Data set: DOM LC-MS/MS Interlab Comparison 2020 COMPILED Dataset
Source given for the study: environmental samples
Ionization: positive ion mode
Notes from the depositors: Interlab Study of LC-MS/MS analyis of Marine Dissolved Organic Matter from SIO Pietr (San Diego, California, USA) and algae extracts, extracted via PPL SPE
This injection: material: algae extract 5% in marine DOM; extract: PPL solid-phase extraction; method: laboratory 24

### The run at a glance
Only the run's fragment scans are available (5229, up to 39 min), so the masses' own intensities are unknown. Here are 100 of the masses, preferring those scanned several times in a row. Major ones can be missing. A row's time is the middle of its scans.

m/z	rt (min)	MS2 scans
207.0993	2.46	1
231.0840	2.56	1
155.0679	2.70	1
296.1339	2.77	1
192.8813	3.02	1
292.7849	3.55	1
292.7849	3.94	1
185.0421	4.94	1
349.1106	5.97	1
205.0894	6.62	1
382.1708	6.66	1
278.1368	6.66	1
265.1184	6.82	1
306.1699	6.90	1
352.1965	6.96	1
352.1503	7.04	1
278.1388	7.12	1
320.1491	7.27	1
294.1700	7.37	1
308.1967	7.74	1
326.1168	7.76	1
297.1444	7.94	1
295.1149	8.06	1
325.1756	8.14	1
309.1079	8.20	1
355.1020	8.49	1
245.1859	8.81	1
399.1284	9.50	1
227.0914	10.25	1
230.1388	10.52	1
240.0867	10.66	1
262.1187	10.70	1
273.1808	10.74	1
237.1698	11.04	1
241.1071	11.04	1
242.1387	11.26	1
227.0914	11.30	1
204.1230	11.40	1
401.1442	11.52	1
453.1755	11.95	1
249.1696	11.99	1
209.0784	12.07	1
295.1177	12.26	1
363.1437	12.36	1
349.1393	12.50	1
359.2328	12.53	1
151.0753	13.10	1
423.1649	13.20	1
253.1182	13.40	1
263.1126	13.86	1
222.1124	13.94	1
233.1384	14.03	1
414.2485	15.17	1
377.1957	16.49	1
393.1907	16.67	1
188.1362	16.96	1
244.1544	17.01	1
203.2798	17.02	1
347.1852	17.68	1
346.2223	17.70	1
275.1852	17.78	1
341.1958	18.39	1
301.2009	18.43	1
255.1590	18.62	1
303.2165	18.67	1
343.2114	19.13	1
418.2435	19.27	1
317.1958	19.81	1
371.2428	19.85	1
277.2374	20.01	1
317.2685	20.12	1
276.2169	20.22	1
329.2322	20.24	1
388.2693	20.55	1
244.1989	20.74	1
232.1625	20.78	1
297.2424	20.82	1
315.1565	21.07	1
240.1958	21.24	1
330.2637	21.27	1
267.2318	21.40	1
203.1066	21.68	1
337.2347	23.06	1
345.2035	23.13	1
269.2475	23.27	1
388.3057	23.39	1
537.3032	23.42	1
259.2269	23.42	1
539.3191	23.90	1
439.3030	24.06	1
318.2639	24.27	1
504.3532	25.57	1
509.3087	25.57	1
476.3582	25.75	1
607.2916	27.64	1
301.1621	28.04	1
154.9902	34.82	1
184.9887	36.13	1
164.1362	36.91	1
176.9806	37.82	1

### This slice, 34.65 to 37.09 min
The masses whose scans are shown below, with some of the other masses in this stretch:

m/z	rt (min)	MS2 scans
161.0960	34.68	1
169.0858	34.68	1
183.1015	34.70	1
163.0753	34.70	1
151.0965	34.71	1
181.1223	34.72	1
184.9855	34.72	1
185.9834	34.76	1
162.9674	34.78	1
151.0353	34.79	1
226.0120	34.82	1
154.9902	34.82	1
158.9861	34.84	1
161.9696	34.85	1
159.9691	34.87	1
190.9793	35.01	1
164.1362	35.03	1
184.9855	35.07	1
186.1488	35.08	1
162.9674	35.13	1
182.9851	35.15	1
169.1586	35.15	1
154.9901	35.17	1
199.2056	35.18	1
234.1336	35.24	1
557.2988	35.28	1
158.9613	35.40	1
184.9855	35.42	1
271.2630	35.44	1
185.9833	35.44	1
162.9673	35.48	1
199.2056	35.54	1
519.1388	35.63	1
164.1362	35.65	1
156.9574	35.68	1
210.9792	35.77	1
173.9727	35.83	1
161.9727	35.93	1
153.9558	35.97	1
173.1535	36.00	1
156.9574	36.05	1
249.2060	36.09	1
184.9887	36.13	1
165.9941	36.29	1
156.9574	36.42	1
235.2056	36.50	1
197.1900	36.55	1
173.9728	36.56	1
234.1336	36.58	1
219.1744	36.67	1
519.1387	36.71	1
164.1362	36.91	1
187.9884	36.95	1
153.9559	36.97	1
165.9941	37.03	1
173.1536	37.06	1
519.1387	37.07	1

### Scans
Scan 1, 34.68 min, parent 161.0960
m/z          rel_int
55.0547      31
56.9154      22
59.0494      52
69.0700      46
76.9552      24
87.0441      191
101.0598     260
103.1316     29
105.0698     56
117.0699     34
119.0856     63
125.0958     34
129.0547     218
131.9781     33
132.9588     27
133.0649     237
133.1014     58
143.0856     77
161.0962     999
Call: Composition C11H13O+; not identified further.

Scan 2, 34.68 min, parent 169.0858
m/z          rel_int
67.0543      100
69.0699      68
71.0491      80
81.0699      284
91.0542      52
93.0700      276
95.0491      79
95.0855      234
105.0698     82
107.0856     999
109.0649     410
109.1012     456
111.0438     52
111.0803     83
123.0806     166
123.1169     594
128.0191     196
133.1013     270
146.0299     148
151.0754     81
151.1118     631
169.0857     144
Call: Ion C9H13O3+, likely [M+H]+ of C9H12O3; structure open.
Peaks:
- 67.0543 C5H7+
- 69.0699 C5H9+
- 71.0491 C4H7O+ loss of C5H6O2
- 81.0699 C6H9+ loss of C3H4O3
- 91.0542 C7H7+ loss of C2H6O3
- 93.0700 C7H9+ loss of C2H4O3
- 95.0491 C6H7O+ loss of C3H6O2
- 95.0855 C7H11+ loss of C2H2O3
- 105.0698 C8H9+ loss of CH2O2 + H2O
- 107.0856 C8H11+ loss of CH2O3
- 109.0649 C7H9O+ loss of C2H4O2
- 111.0438 C6H7O2+ loss of C3H6O
- 111.0803 C7H11O+ loss of C2H2O2
- 123.0806 C8H11O+ loss of CH2O2
- 151.0754 C9H11O2+ loss of H2O
- 169.0857 C9H13O3+ precursor

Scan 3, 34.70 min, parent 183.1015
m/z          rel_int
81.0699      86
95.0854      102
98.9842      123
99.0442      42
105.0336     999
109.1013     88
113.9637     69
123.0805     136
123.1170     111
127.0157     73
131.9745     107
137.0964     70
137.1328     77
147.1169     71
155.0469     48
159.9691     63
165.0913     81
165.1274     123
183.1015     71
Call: Ion C10H15O3+, likely [M+H]+ of C10H14O3; structure open.
Peaks:
- 81.0699 C6H9+
- 95.0854 C7H11+ loss of C3H4O3
- 99.0442 C5H7O2+ loss of C5H8O
- 105.0336 C7H5O+
- 109.1013 C8H13+ loss of C2H2O3
- 123.0805 C8H11O+ loss of C2H4O2
- 137.0964 C9H13O+ loss of CH2O2
- 165.0913 C10H13O2+ loss of H2O
- 183.1015 C10H15O3+ precursor

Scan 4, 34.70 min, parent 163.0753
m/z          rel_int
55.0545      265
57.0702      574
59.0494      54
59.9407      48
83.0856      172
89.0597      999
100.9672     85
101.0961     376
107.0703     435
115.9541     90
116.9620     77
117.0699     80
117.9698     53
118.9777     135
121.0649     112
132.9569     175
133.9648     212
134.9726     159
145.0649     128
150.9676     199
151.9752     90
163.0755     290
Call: Ion formula probably C10H11O2+. A better scan would help confirm this.

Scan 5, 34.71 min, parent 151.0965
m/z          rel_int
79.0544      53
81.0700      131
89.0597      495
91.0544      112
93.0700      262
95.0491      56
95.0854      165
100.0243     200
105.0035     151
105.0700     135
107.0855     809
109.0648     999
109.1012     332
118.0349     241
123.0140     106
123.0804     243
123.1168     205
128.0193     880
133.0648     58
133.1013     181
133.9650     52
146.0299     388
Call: Ion C6H15O4+, likely [M+H]+ of C6H14O4; structure open. Much of the strong signal is not assigned to this ion.

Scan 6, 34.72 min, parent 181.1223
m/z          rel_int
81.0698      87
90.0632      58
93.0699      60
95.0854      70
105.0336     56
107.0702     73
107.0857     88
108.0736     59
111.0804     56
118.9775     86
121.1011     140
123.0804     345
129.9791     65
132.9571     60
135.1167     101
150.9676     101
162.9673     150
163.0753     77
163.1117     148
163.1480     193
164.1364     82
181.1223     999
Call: Ion C11H17O2+, likely [M+H]+ of C11H16O2; structure open.

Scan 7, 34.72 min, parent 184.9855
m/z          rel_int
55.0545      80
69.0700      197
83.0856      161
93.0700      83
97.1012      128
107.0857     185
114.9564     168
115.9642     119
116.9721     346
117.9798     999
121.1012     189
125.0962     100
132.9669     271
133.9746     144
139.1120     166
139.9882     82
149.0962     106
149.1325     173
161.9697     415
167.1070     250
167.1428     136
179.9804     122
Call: Likely inorganic or metal-containing ion. A better scan would help confirm this.

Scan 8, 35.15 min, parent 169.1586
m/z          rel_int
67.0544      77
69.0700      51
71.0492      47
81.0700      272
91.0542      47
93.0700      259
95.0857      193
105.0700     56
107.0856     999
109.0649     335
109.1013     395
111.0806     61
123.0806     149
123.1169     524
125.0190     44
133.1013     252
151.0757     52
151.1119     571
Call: Ion C11H21O+, likely [M+H]+ of C11H20O; structure open.
Peaks:
- 67.0544 C5H7+
- 69.0700 C5H9+
- 71.0492 C4H7O+ loss of C7H14
- 81.0700 C6H9+ loss of C5H12O
- 95.0857 C7H11+ loss of C4H10O
- 107.0856 C8H11+
- 109.1013 C8H13+ loss of C3H8O
- 111.0806 C7H11O+ loss of C4H10
- 123.1169 C9H15+ loss of C2H6O

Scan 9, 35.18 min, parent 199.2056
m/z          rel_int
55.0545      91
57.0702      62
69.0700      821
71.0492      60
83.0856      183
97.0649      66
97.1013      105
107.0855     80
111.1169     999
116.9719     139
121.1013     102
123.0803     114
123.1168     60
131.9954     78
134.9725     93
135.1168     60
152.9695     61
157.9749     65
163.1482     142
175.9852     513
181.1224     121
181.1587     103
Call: Ion C13H27O+, likely [M+H]+ of C13H26O; structure open.
Peaks:
- 55.0545 C4H7+
- 57.0702 C4H9+
- 69.0700 C5H9+
- 71.0492 C4H7O+
- 83.0856 C6H11+
- 97.1013 C7H13+
- 111.1169 C8H15+ loss of C5H12O

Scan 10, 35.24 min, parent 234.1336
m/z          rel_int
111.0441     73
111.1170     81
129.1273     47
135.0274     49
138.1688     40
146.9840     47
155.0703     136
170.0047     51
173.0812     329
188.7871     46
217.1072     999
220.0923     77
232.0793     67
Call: Lactone G (AA-DEG), O=C1CCCCC(=O)OCCOCCO1 or a close isomer (C10H16O5, [M+NH4]+).
Peaks:
- 111.0441 C6H7O2+
- 111.1170 C8H15+
- 129.1273 C8H17O+
- 155.0703 C8H11O3+
- 173.0812 C8H13O4+ loss of C2H7NO
- 217.1072 C10H17O5+ loss of NH3
Possible structures for C10H16O5 [M+NH4]+ (probability):
- Lactone G (AA-DEG), O=C1CCCCC(=O)OCCOCCO1: 45%
- other: 55%

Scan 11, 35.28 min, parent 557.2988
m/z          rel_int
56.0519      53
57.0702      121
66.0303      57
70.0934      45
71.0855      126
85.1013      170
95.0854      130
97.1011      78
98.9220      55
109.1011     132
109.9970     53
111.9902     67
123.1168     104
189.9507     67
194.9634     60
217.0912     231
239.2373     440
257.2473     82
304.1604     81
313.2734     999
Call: Probably SQMG 16:0, C25H48O11S, as [M+H]+.
Peaks:
- 57.0702 C4H9+
- 71.0855 C5H11+
- 85.1013 C6H13+
- 95.0854 C7H11+
- 97.1011 C7H13+
- 109.1011 C8H13+
- 123.1168 C9H15+
- 239.2373 C16H31O+
- 257.2473 C16H33O2+
- 313.2734 C19H37O3+

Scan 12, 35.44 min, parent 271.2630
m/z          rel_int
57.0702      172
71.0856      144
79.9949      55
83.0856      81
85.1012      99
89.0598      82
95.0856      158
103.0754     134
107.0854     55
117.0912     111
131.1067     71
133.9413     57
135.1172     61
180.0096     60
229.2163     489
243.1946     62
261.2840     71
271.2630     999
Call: Ion C17H35O2+, likely [M+H]+ of C17H34O2; structure open. Likely class: Fatty Acyls.
Peaks:
- 57.0702 C4H9+
- 71.0856 C5H11+
- 83.0856 C6H11+
- 85.1012 C6H13+
- 95.0856 C7H11+
- 103.0754 C5H11O2+
- 107.0854 C8H11+
- 117.0912 C6H13O2+
- 131.1067 C7H15O2+
- 135.1172 C10H15+
- 229.2163 C14H29O2+ loss of C3H6
- 271.2630 C17H35O2+ precursor
Possible structures for C17H34O2 [M+H]+ (probability):
- Isopropyl myristate, CCCCCCCCCCCCCC(=O)OC(C)C: 25%
- Propyl tetradecanoate, CCCCCCCCCCCCCC(=O)OCCC: 6%
- other: 69%

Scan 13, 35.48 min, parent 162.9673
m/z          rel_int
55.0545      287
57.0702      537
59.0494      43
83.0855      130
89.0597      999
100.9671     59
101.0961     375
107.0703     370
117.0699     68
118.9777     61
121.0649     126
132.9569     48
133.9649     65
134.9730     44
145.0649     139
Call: No formula scored well. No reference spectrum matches.

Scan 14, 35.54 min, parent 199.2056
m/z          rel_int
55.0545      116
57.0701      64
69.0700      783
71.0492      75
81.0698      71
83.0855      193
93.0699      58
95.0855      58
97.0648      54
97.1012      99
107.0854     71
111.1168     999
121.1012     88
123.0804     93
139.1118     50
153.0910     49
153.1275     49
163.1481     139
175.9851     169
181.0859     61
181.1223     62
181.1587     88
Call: Ion C13H27O+, likely [M+H]+ of C13H26O; structure open.
Peaks:
- 55.0545 C4H7+
- 57.0701 C4H9+
- 69.0700 C5H9+
- 71.0492 C4H7O+
- 81.0698 C6H9+
- 83.0855 C6H11+
- 95.0855 C7H11+
- 97.1012 C7H13+
- 111.1168 C8H15+ loss of C5H12O

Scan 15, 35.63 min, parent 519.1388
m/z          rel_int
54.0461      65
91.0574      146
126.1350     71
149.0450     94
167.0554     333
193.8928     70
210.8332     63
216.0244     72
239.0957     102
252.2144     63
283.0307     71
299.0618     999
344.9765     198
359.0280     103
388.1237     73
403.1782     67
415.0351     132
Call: Likely siloxane background ion.

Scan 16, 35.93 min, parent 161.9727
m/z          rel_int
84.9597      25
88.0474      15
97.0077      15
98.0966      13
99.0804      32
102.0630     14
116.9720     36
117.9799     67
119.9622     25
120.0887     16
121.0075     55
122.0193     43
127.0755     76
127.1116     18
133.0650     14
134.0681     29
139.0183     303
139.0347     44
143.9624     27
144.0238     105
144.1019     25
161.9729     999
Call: No formula scored well. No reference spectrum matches.

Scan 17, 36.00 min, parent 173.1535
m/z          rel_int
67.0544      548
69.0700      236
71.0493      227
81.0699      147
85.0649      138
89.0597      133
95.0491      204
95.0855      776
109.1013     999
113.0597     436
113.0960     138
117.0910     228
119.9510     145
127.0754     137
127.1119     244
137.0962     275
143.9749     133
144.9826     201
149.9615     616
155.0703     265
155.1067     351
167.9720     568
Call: Ion C10H21O2+, likely [M+H]+ of C10H20O2; structure open.
Peaks:
- 67.0544 C5H7+
- 69.0700 C5H9+
- 71.0493 C4H7O+
- 81.0699 C6H9+
- 85.0649 C5H9O+ loss of C5H12O
- 95.0855 C7H11+
- 109.1013 C8H13+
- 113.0960 C7H13O+ loss of C3H8O
- 117.0910 C6H13O2+ loss of C4H8
- 127.1119 C8H15O+ loss of C2H6O

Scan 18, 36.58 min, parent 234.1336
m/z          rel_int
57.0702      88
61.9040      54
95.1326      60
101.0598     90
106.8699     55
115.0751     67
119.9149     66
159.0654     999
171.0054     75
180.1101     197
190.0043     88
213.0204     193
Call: Ion C10H20NO5+, likely [M+NH4]+ of C10H16O5; structure open.
Peaks:
- 57.0702 C4H9+
- 101.0598 C5H9O2+
- 115.0751 C6H11O2+
- 159.0654 C7H11O4+ loss of C3H9NO
Possible structures for C10H16O5 [M+NH4]+ (probability):
- (2-acetyloxy-3-prop-2-enoxypropyl) acetate, C=CCOCC(COC(C)=O)OC(C)=O: 10%
- other: 90%

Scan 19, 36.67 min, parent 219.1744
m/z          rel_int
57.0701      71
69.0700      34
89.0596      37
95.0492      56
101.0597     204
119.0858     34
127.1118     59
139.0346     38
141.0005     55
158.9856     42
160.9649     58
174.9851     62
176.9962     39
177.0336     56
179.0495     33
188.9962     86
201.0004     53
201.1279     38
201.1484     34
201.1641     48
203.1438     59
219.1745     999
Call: Ion formula probably C15H23O+.

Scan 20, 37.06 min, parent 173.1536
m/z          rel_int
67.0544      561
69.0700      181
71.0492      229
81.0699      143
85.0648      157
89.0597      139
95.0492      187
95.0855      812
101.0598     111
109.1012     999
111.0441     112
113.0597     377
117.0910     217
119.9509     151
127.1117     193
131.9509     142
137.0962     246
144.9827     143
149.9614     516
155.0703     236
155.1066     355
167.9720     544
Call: Ion C10H21O2+, likely [M+H]+ of C10H20O2; structure open.
Peaks:
- 67.0544 C5H7+
- 69.0700 C5H9+
- 71.0492 C4H7O+
- 81.0699 C6H9+
- 85.0648 C5H9O+ loss of C5H12O
- 95.0855 C7H11+
- 101.0598 C5H9O2+ loss of C5H12
- 109.1012 C8H13+
- 117.0910 C6H13O2+ loss of C4H8
- 127.1117 C8H15O+ loss of C2H6O

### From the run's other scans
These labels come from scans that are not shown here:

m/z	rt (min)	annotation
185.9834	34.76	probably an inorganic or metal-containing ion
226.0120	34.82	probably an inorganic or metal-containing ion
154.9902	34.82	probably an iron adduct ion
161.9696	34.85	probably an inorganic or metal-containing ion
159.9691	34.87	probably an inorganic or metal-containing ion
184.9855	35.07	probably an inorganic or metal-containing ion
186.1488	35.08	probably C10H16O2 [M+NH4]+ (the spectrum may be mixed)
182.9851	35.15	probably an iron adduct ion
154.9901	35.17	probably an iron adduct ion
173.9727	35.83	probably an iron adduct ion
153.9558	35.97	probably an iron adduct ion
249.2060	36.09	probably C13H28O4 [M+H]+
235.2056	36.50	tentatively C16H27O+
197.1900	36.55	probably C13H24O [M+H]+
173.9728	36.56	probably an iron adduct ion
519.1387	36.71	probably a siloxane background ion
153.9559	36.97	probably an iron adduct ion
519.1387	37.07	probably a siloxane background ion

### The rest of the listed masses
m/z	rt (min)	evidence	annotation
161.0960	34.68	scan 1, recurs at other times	probably C11H13O+ (perhaps background, or a peak's tail)
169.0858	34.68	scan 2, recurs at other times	probably C9H12O3 [M+H]+ (perhaps background, or a peak's tail)
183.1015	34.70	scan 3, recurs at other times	probably C10H14O3 [M+H]+ (perhaps background, or a peak's tail)
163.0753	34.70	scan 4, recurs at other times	tentatively C10H11O2+ (perhaps background, or a peak's tail)
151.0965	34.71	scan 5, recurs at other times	probably C6H14O4 [M+H]+ (the spectrum may be mixed) (perhaps background, or a peak's tail)
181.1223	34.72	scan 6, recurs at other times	probably C11H16O2 [M+H]+ (perhaps background, or a peak's tail)
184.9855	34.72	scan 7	probably an inorganic or metal-containing ion
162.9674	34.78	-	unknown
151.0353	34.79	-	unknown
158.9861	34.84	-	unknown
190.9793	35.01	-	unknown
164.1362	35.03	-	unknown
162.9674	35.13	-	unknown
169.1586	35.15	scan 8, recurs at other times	probably C11H20O [M+H]+ (perhaps background, or a peak's tail)
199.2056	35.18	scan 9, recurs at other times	probably C13H26O [M+H]+ (perhaps background, or a peak's tail)
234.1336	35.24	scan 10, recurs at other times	Lactone G (AA-DEG) or an isomer, C10H16O5 [M+NH4]+, usually a lab contaminant (perhaps background, or a peak's tail)
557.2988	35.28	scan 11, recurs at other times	likely SQMG 16:0, C25H48O11S [M+H]+ (perhaps background, or a peak's tail)
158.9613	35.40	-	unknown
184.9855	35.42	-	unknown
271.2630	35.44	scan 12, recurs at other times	probably C17H34O2 [M+H]+ (perhaps background, or a peak's tail)
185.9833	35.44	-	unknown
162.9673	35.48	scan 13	unknown
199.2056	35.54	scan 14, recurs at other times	probably C13H26O [M+H]+ (perhaps background, or a peak's tail)
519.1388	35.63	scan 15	probably a siloxane background ion
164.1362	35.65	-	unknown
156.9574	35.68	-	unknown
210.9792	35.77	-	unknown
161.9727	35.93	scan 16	unknown
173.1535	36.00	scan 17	probably C10H20O2 [M+H]+
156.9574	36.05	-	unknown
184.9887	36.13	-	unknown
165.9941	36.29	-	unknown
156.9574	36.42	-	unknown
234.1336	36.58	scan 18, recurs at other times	probably C10H16O5 [M+NH4]+ (perhaps background, or a peak's tail)
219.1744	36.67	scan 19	tentatively C15H23O+
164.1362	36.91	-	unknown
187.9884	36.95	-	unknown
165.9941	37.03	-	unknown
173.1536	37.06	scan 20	probably C10H20O2 [M+H]+